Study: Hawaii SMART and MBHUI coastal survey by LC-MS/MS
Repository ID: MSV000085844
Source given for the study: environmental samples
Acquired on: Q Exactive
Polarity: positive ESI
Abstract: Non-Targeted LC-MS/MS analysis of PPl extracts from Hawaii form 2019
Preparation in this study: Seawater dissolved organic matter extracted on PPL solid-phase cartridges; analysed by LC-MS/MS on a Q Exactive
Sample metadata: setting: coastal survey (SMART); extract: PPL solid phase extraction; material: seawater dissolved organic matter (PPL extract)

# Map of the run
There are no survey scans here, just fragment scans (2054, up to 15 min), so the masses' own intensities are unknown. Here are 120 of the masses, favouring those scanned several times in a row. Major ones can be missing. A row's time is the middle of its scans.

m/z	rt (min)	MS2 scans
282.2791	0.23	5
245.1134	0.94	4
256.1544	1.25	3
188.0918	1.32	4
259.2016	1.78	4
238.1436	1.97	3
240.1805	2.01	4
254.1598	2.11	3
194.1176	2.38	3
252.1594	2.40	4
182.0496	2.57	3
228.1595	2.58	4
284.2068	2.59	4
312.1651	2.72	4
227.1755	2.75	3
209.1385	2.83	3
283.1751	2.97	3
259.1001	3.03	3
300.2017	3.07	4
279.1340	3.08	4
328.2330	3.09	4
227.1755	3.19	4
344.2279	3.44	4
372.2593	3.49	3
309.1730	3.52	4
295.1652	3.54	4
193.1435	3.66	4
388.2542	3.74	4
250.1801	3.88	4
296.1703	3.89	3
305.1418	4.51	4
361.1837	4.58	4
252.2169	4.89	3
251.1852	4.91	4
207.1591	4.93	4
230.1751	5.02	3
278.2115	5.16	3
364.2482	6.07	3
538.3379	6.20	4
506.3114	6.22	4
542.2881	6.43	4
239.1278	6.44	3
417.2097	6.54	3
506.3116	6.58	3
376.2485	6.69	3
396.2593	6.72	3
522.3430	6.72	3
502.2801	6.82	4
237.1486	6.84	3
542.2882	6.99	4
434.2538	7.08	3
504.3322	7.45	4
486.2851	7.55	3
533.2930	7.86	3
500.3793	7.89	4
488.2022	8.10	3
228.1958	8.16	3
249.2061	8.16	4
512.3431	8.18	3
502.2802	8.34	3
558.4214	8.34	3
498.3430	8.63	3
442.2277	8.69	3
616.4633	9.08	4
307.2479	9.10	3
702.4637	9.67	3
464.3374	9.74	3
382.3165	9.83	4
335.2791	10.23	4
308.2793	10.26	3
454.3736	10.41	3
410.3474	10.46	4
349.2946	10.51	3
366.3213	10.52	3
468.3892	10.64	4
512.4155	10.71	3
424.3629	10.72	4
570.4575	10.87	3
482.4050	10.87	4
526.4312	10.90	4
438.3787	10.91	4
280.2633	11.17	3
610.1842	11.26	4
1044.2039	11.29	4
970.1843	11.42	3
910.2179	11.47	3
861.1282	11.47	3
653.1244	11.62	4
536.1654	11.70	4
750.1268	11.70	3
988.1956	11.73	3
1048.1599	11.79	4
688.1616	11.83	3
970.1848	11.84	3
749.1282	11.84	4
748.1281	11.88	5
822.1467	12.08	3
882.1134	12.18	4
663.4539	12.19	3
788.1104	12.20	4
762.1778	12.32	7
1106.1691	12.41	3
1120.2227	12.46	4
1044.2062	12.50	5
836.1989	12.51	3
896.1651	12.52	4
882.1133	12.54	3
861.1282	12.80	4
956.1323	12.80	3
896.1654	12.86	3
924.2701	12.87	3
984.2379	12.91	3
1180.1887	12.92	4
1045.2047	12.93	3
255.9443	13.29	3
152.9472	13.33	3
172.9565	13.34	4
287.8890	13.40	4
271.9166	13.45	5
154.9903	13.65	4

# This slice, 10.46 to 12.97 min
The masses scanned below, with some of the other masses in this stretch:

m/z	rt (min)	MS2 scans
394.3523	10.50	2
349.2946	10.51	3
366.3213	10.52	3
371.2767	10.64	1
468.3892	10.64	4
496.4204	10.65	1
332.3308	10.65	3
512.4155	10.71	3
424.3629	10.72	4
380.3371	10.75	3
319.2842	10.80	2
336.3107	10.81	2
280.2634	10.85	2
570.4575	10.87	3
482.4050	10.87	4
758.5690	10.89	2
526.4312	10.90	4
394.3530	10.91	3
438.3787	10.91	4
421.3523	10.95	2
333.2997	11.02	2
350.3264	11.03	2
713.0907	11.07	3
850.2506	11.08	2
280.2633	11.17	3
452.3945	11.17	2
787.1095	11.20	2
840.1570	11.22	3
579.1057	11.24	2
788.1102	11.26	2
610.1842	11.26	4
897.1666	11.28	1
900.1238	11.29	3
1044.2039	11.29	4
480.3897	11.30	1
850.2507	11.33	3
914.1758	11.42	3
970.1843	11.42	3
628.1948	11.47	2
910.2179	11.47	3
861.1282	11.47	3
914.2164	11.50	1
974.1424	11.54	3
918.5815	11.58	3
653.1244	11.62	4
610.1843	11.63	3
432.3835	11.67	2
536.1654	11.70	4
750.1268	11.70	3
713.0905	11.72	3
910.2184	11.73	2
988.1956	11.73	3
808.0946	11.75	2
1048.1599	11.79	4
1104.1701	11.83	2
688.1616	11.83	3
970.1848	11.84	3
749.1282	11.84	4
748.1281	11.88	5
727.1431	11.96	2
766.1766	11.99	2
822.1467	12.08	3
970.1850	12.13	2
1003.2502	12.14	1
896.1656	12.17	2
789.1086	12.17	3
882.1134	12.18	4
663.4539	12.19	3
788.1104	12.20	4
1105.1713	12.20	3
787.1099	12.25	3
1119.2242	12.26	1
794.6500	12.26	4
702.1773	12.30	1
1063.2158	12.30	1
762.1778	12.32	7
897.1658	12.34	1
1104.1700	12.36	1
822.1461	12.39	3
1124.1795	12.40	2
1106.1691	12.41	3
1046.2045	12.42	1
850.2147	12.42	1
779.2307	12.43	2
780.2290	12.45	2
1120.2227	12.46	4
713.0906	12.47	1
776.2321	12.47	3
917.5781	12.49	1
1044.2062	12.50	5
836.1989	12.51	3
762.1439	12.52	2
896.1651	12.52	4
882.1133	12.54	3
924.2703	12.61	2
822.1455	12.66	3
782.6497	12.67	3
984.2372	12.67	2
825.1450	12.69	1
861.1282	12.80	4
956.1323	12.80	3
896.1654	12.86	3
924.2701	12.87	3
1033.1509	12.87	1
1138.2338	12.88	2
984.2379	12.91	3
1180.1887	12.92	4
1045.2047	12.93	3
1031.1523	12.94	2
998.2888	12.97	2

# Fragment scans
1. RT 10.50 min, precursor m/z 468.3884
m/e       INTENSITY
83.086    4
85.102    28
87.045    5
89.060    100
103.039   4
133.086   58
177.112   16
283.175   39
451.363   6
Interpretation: Likely formula C24H50O7 ([M+NH4]+, ion C24H54NO7+). Confidence 0.83. Likely class: Organooxygen compounds.
Peaks:
- 83.086 = C6H11+
- 85.102 = C6H13+
- 87.045 = C4H7O2+
- 103.039 = C4H7O3+
- 283.175 = C12H27O7+ (loss of C12H27N)
- 451.363 = C24H51O7+ (loss of NH3)
Chance of each structure for C24H50O7 [M+NH4]+:
- Hexaethylene glycol monododecyl ether, CCCCCCCCCCCCOCCOCCOCCOCCOCCOCCO 0.38
- CCCCCCCCCCC(C)OCCOCCOCCOCCOCCOCCO (in silico) 0.05
- not listed 0.57

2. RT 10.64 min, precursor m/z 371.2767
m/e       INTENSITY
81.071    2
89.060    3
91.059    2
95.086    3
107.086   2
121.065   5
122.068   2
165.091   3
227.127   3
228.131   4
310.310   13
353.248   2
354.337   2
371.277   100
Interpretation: Ion formula C19H40NaO5+; adduct and structure open. Another ion of the same compound would help confirm this.

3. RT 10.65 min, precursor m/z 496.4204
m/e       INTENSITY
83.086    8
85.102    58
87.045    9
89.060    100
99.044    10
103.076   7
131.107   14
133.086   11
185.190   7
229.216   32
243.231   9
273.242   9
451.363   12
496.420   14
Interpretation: Likely formula C26H54O7 ([M+NH4]+, ion C26H58NO7+). Confidence 0.95. Likely class: Organooxygen compounds.
Peaks:
- 83.086 = C6H11+
- 85.102 = C6H13+
- 87.045 = C4H7O2+
- 99.044 = C5H7O2+
- 103.076 = C5H11O2+
- 131.107 = C7H15O2+
- 185.190 = C12H25O+
- 229.216 = C14H29O2+
- 451.363 = C24H51O7+ (loss of C2H7N)
- 496.420 = C26H58NO7+ (precursor)

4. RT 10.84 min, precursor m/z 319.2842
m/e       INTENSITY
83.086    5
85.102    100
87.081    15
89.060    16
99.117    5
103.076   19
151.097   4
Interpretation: Ion formula C18H39O4+; adduct and structure open. Confidence 1.00. Likely class: Organooxygen compounds.
Peaks:
- 83.086 = C6H11+
- 85.102 = C6H13+
- 87.081 = C5H11O+
- 99.117 = C7H15+
- 103.076 = C5H11O2+
- 151.097 = C6H15O4+ (loss of C12H24)

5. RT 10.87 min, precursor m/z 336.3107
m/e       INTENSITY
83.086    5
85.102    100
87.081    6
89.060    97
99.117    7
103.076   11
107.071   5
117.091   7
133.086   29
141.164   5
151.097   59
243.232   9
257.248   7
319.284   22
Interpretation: Likely Triethylene Glycol Monododecyl Ether, CCCCCCCCCCCCOCCOCCOCCO or a close isomer (C18H38O4, [M+NH4]+). Confidence 0.71. Likely class: Organooxygen compounds.
Peaks:
- 83.086 = C6H11+
- 85.102 = C6H13+
- 87.081 = C5H11O+
- 99.117 = C7H15+
- 103.076 = C5H11O2+
- 107.071 = C4H11O3+
- 117.091 = C6H13O2+
- 141.164 = C10H21+
- 151.097 = C6H15O4+ (loss of C12H27N)
- 243.232 = C15H31O2+
- 257.248 = C16H33O2+
- 319.284 = C18H39O4+ (loss of NH3)

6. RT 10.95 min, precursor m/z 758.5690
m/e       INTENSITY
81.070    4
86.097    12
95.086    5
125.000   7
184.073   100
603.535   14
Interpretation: phosphatidylcholine; PC 34:2; C42H80NO8P; [M+H]+.
Peaks:
- 81.070 = C6H9+
- 86.097 = C5H12N+
- 95.086 = C7H11+
- 125.000 = C2H6O4P+
- 184.073 = C5H15NO4P+
- 603.535 = C39H71O4+ (loss of C3H10NO4P)

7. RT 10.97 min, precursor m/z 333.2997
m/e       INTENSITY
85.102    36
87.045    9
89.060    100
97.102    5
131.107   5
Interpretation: [M+H]+ of C19H40O4; a weak lead is 2-[2-(2-tridecoxyethoxy)ethoxy]ethanol, CCCCCCCCCCCCCOCCOCCOCCO or something close to it. Confidence 0.52.
Peaks:
- 85.102 = C6H13+
- 87.045 = C4H7O2+
- 97.102 = C7H13+
- 131.107 = C7H15O2+

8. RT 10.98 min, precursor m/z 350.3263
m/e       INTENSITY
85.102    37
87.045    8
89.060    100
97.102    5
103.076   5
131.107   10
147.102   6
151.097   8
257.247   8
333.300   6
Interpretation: Comes out with scan 7, and together they fit one molecule, C19H40O4, as [M+H]+ there and [M+NH4]+ here. So this ion is probably C19H44NO4+.
Peaks:
- 85.102 = C6H13+
- 87.045 = C4H7O2+
- 97.102 = C7H13+
- 103.076 = C5H11O2+
- 131.107 = C7H15O2+
- 147.102 = C7H15O3+
- 151.097 = C6H15O4+ (loss of C13H29N)
- 257.247 = C16H33O2+
- 333.300 = C19H41O4+ (loss of NH3)
Chance of each structure for C19H40O4 [M+NH4]+:
- 2-[2-(2-tridecoxyethoxy)ethoxy]ethanol, CCCCCCCCCCCCCOCCOCCOCCO 0.46
- 2-[2-[2-(11-methyldodecoxy)ethoxy]ethoxy]ethanol, CC(C)CCCCCCCCCCOCCOCCOCCO 0.05
- CCCCCCCCCCCCOCCCOCCOCCO (in silico) 0.03
- not listed 0.46

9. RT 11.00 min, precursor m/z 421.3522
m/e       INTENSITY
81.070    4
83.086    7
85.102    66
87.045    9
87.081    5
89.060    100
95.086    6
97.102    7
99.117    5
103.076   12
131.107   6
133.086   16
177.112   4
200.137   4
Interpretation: Likely formula C23H48O6 ([M+H]+, ion C23H49O6+). Confidence 0.95. Likely class: Organooxygen compounds.
Peaks:
- 81.070 = C6H9+
- 83.086 = C6H11+
- 85.102 = C6H13+
- 87.045 = C4H7O2+
- 87.081 = C5H11O+
- 95.086 = C7H11+
- 97.102 = C7H13+
- 99.117 = C7H15+
- 103.076 = C5H11O2+
- 131.107 = C7H15O2+

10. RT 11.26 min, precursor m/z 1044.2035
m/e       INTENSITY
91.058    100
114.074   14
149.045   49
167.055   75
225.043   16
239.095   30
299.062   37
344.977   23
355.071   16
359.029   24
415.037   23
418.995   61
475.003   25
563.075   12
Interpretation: Reads as siloxane background ion. Confidence 0.95.

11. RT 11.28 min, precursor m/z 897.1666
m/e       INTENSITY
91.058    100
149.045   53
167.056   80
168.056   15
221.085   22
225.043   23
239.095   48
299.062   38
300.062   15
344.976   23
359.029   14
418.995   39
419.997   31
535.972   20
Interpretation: Reads as siloxane background ion. Confidence 0.95.

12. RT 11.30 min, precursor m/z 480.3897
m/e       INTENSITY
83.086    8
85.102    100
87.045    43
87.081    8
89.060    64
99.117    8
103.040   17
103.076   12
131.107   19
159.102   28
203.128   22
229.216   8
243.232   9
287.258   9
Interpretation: Likely formula C25H50O7 ([M+NH4]+, ion C25H54NO7+). Confidence 0.96. Likely class: Organooxygen compounds.
Peaks:
- 83.086 = C6H11+
- 85.102 = C6H13+
- 87.045 = C4H7O2+
- 87.081 = C5H11O+
- 99.117 = C7H15+
- 103.040 = C4H7O3+
- 103.076 = C5H11O2+
- 131.107 = C7H15O2+
- 159.102 = C8H15O3+
- 203.128 = C10H19O4+
- 243.232 = C15H31O2+
- 287.258 = C17H35O3+ (loss of C8H19NO4)
Chance of each structure for C25H50O7 [M+NH4]+:
- C=CCOCCOCCOCCOCCOCCOCCOCCCCCCCCCC 0.12
- not listed 0.88

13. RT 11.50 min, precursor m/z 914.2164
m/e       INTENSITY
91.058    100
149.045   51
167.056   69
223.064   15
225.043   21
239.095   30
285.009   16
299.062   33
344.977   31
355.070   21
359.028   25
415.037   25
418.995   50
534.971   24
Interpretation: Reads as siloxane background ion. Confidence 0.95.

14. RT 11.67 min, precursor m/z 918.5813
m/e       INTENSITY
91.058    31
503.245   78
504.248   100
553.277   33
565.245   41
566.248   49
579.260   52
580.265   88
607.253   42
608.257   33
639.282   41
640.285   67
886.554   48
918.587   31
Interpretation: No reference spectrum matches. No confident formula.

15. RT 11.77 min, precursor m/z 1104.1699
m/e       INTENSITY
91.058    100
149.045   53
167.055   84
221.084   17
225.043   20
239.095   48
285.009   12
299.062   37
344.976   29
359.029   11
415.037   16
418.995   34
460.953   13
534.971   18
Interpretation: Reads as siloxane background ion. Confidence 0.95.

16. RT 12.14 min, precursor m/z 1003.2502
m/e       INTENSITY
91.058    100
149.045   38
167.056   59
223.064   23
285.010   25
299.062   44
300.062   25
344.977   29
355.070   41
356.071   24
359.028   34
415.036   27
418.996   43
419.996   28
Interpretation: Reads as siloxane background ion. Confidence 0.95.

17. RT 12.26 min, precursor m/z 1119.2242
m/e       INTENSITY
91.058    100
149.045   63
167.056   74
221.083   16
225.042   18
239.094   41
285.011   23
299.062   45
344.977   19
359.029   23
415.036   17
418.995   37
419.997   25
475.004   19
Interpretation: Reads as siloxane background ion. Confidence 0.95.

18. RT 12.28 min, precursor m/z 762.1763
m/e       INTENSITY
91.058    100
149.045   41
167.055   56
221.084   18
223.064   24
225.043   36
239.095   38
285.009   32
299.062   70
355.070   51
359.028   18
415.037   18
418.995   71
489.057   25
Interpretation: Reads as siloxane background ion. Confidence 0.95.

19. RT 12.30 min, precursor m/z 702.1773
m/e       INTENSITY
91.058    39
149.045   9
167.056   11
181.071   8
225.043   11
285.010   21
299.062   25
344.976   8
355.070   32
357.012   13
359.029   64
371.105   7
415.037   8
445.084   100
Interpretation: Reads as siloxane background ion. Confidence 0.95.

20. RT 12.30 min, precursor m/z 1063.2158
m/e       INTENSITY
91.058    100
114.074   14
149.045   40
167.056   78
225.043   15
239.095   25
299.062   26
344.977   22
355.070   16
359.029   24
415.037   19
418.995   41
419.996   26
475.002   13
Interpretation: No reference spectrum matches. No confident formula. Low-mass fragments fit 149.045 C5H9O5+.

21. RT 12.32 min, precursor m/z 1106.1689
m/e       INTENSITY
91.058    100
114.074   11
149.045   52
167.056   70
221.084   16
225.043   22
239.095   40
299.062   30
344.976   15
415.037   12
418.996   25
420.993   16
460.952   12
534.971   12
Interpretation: Reads as siloxane background ion. Confidence 0.95.

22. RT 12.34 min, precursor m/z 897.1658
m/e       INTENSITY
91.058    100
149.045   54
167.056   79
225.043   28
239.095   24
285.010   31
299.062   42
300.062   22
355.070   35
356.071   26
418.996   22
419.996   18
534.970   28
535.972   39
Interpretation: Reads as siloxane background ion. This scan alone may not settle the call. Confidence 0.93.

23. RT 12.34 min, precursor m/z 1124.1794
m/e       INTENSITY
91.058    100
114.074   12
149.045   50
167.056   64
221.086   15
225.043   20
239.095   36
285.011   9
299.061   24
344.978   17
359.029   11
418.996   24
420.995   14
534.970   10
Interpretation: Reads as siloxane background ion. Confidence 0.95.

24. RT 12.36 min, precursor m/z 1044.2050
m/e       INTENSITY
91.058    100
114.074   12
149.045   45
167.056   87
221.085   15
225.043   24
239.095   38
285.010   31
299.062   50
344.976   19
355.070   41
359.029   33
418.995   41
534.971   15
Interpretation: Reads as siloxane background ion. Confidence 0.95.

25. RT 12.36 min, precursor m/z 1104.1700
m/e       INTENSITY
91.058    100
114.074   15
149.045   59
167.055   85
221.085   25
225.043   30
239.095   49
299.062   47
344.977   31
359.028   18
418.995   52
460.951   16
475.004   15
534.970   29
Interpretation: Reads as siloxane background ion. Confidence 0.95.

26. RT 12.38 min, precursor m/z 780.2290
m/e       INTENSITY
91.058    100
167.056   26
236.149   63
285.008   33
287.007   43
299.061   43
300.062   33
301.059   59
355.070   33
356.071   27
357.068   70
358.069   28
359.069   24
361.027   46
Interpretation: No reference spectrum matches. No confident formula.

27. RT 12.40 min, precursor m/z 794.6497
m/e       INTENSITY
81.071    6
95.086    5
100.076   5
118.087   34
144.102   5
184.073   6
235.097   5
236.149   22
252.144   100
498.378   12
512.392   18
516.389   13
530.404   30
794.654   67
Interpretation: Ion formula probably C47H88NO8+. Confidence 0.56.
Peaks:
- 81.071 = C6H9+
- 95.086 = C7H11+
- 100.076 = C5H10NO+
- 118.087 = C5H12NO2+
- 144.102 = C7H14NO2+
- 235.097 = C13H15O4+
- 236.149 = C10H22NO5+
- 252.144 = C10H22NO6+
- 498.378 = C28H52NO6+
- 516.389 = C28H54NO7+
- 794.654 = C47H88NO8+ (precursor)

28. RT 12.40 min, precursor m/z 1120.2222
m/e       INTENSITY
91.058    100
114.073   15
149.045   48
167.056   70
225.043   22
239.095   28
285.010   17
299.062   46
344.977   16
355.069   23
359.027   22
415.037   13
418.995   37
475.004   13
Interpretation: Reads as siloxane background ion. Confidence 0.95.

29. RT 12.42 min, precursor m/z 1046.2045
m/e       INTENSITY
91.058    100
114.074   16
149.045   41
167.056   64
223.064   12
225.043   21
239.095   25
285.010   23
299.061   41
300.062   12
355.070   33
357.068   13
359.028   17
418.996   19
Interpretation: Reads as siloxane background ion. Confidence 0.95.

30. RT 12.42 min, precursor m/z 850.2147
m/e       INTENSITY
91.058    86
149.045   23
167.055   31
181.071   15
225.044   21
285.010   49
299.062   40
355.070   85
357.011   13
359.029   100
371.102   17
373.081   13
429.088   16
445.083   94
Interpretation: Reads as siloxane background ion. Confidence 0.95.

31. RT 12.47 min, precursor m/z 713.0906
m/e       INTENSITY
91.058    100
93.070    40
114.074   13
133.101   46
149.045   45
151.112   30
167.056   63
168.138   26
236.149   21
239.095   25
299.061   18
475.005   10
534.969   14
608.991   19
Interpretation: Reads as siloxane background ion. This scan alone may not settle the call. Confidence 0.93.

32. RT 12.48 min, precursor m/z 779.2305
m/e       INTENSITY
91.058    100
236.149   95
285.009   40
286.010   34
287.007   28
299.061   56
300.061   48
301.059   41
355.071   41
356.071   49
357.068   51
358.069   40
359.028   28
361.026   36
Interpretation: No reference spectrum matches. No confident formula.

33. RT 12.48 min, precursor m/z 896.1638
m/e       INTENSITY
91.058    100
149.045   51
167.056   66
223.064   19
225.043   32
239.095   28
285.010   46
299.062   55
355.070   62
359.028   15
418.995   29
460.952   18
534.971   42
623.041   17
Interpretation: Reads as siloxane background ion. This scan alone may not settle the call. Confidence 0.93.

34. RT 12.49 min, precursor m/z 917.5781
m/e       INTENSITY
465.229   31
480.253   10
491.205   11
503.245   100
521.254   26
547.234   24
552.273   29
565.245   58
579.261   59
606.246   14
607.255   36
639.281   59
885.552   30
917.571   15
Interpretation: Ion formula probably C56H77N4O7+. Confidence 0.54.
Peaks:
- 491.205 = C27H29N3O6+•
- 521.254 = C31H37O7+
- 547.234 = C33H31N4O4+
- 552.273 = C30H38N3O7+
- 565.245 = C33H33N4O5+
- 579.261 = C34H35N4O5+
- 606.246 = C35H34N4O6+•
- 607.255 = C35H35N4O6+
- 639.281 = C36H39N4O7+
- 885.552 = C55H73N4O6+ (loss of CH4O)
- 917.571 = C56H77N4O7+ (precursor)
Chance of each structure for C56H76N4O7 [M+H]+:
- C=Cc1c(C)c2cc3nc(c4c5nc(cc6[nH]c(cc1[nH]2)c(C)c6CC)C(C)=C5C(=O)OC4(OC)C(=O)OC)C(CCC(=O)OCC=C(C)CCCC(C)CCCC(C)CCCC(C)C)C3C 0.27
- C=Cc1c2[nH]c(c1C)C=C1N=C(C(=C(O)C(=O)OC)C3=NC(=CC4=NC(=C2)C(C)=C4CC)C(C)=C3C(=O)OC)C(CCC(=O)OCC=C(C)CCCC(C)CCCC(C)CCCC(C)C)C1C 0.04
- not listed 0.69

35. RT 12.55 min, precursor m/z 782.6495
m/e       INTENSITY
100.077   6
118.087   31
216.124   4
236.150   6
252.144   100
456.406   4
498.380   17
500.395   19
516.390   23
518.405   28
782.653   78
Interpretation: Ion formula probably C46H88NO8+. Confidence 0.65.
Peaks:
- 100.077 = C5H10NO+
- 118.087 = C5H12NO2+
- 216.124 = C10H18NO4+
- 236.150 = C10H22NO5+
- 252.144 = C10H22NO6+
- 456.406 = C27H54NO4+
- 498.380 = C28H52NO6+
- 500.395 = C28H54NO6+
- 516.390 = C28H54NO7+
- 518.405 = C28H56NO7+
- 782.653 = C46H88NO8+ (precursor)

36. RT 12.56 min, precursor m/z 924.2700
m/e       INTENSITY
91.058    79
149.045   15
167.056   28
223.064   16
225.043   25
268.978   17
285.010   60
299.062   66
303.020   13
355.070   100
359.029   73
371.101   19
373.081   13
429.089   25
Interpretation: Reads as siloxane background ion. Confidence 0.95.

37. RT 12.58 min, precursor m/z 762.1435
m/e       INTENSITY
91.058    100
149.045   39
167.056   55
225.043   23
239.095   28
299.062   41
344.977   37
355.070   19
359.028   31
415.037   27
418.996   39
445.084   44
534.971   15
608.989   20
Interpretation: Reads as siloxane background ion. Confidence 0.95.

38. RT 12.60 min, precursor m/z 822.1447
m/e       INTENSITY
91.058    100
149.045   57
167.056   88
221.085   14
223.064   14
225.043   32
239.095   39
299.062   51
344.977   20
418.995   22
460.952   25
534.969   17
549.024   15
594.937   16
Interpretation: Reads as siloxane background ion. This scan alone may not settle the call. Confidence 0.89.

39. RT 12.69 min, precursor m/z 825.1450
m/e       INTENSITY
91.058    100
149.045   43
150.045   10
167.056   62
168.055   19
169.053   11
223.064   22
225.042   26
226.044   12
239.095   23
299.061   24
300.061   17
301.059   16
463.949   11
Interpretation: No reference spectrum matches. No confident formula. Low-mass fragments fit 149.045 C5H9O5+.

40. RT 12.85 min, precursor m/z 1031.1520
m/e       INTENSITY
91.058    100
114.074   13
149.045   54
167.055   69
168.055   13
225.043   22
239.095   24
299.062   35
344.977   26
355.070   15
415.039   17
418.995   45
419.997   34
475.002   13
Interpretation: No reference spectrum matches. No confident formula. Low-mass fragments fit 168.055 C10H6N3+, 149.045 C5H9O5+.

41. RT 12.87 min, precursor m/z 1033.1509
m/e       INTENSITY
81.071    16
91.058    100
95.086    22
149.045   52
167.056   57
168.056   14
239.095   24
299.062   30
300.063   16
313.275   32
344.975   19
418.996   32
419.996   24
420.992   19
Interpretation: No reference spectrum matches. No confident formula. Low-mass fragments fit 149.045 C5H9O5+, 95.086 C7H11+, 81.071 C6H9+.

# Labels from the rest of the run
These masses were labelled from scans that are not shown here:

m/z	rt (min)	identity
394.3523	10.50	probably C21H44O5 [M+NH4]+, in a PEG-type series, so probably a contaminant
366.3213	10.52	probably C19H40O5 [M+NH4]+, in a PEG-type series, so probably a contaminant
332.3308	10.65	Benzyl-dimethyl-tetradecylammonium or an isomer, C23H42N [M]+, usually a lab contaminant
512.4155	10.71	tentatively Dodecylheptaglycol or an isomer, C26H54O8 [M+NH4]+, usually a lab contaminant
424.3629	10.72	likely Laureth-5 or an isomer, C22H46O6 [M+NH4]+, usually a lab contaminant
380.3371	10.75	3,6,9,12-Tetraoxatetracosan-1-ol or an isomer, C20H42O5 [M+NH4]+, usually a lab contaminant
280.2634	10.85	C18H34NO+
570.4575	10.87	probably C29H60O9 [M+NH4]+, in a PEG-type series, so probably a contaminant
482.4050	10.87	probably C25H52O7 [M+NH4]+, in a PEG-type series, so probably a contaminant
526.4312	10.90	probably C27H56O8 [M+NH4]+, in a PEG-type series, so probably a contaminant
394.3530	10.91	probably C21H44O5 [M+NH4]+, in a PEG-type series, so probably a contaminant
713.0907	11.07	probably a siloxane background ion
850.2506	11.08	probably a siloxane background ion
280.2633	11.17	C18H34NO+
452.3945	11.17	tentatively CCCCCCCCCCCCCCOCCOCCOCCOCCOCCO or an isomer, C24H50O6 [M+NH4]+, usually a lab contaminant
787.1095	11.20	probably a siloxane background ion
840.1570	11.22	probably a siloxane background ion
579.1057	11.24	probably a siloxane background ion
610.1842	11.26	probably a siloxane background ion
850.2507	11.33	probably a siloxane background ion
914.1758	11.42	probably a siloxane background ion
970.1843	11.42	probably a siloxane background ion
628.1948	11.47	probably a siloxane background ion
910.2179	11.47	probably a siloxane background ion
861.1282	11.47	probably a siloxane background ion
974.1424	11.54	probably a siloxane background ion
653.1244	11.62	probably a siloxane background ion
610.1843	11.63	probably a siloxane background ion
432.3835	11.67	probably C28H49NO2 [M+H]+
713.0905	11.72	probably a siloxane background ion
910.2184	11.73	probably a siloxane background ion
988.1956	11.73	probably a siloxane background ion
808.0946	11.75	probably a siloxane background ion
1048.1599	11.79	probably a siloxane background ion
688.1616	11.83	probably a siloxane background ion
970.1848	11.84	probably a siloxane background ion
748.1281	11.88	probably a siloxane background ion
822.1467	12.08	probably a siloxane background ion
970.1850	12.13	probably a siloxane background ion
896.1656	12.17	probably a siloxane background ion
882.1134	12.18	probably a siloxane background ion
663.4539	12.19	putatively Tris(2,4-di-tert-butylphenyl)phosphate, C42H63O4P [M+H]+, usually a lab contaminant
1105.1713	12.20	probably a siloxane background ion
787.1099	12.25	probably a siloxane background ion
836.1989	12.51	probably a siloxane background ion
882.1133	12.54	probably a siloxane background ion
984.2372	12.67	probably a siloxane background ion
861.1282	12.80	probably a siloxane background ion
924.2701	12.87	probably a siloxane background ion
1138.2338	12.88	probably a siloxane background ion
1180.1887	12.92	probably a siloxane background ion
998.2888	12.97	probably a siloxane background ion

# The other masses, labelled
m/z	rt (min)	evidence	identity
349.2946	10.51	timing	probably [M+H]+ of the molecule that gives 366.3213 (C19H40O5), in a PEG-type series, so probably a contaminant
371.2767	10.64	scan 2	probably C19H40NaO5+
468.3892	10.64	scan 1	probably C24H50O7 [M+NH4]+, in a PEG-type series, so probably a contaminant
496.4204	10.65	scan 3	probably C26H54O7 [M+NH4]+
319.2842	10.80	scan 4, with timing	probably [M+H]+ of the molecule that gives 336.3107 (likely Triethylene Glycol Monododecyl Ether or an isomer), usually a lab contaminant
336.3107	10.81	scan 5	likely Triethylene Glycol Monododecyl Ether or an isomer, C18H38O4 [M+NH4]+, usually a lab contaminant
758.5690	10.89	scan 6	PC 34:2, C42H80NO8P [M+H]+
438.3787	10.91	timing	probably [M+NH4]+ of the molecule that gives 421.3523 (C23H48O6)
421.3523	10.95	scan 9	probably C23H48O6 [M+H]+
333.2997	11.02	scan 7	tentatively 2-[2-(2-tridecoxyethoxy)ethoxy]ethanol or an isomer, C19H40O4 [M+H]+, usually a lab contaminant
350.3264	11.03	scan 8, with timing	probably [M+NH4]+ of the molecule that gives 333.2997 (tentatively 2-[2-(2-tridecoxyethoxy)ethoxy]ethanol or an isomer), usually a lab contaminant
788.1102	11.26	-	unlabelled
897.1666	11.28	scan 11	probably a siloxane background ion
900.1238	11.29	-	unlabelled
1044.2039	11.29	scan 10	probably a siloxane background ion
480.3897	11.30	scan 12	probably C25H50O7 [M+NH4]+
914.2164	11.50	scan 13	probably a siloxane background ion
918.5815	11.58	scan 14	unlabelled
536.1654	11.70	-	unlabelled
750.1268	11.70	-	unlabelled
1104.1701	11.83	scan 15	probably a siloxane background ion
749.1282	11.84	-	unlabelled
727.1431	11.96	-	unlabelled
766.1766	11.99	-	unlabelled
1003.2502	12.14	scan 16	probably a siloxane background ion
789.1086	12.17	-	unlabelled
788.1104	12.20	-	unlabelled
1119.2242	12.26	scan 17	probably a siloxane background ion
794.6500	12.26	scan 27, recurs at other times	tentatively C47H88NO8+ (perhaps background, or a peak's tail)
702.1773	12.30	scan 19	probably a siloxane background ion
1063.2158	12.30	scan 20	unlabelled
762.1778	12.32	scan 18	probably a siloxane background ion
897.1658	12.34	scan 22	probably a siloxane background ion
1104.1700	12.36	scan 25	probably a siloxane background ion
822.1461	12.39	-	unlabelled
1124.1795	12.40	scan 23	probably a siloxane background ion
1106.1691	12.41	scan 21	probably a siloxane background ion
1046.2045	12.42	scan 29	probably a siloxane background ion
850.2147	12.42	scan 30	probably a siloxane background ion
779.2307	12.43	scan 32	unlabelled
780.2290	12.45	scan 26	unlabelled
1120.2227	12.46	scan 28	probably a siloxane background ion
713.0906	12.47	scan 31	probably a siloxane background ion
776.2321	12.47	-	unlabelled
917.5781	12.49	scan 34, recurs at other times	tentatively C56H77N4O7+ (perhaps background, or a peak's tail)
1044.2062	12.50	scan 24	probably a siloxane background ion
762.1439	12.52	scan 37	probably a siloxane background ion
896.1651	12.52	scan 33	probably a siloxane background ion
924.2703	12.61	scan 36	probably a siloxane background ion
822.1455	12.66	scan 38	probably a siloxane background ion
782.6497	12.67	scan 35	tentatively C46H88NO8+
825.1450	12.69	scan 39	unlabelled
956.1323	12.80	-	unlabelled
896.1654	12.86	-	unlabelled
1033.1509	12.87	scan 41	unlabelled
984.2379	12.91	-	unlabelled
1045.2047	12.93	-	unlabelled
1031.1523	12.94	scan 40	unlabelled

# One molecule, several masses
- At 10.52 min, 2 masses probably come from one molecule, C19H40O5, in a PEG-type series, so probably a contaminant: 366.3213 [M+NH4]+ and 349.2946 [M+H]+.
- At 10.81 min, 2 masses probably come from one molecule, likely Triethylene Glycol Monododecyl Ether or an isomer (C18H38O4), usually a lab contaminant: 336.3107 [M+NH4]+ and 319.2842 [M+H]+.
- At 10.95 min, 2 masses probably come from one molecule, C23H48O6: 421.3523 [M+H]+ and 438.3787 [M+NH4]+.
- At 11.02 min, 2 masses probably come from one molecule, tentatively 2-[2-(2-tridecoxyethoxy)ethoxy]ethanol or an isomer (C19H40O4), usually a lab contaminant: 333.2997 [M+H]+ and 350.3264 [M+NH4]+.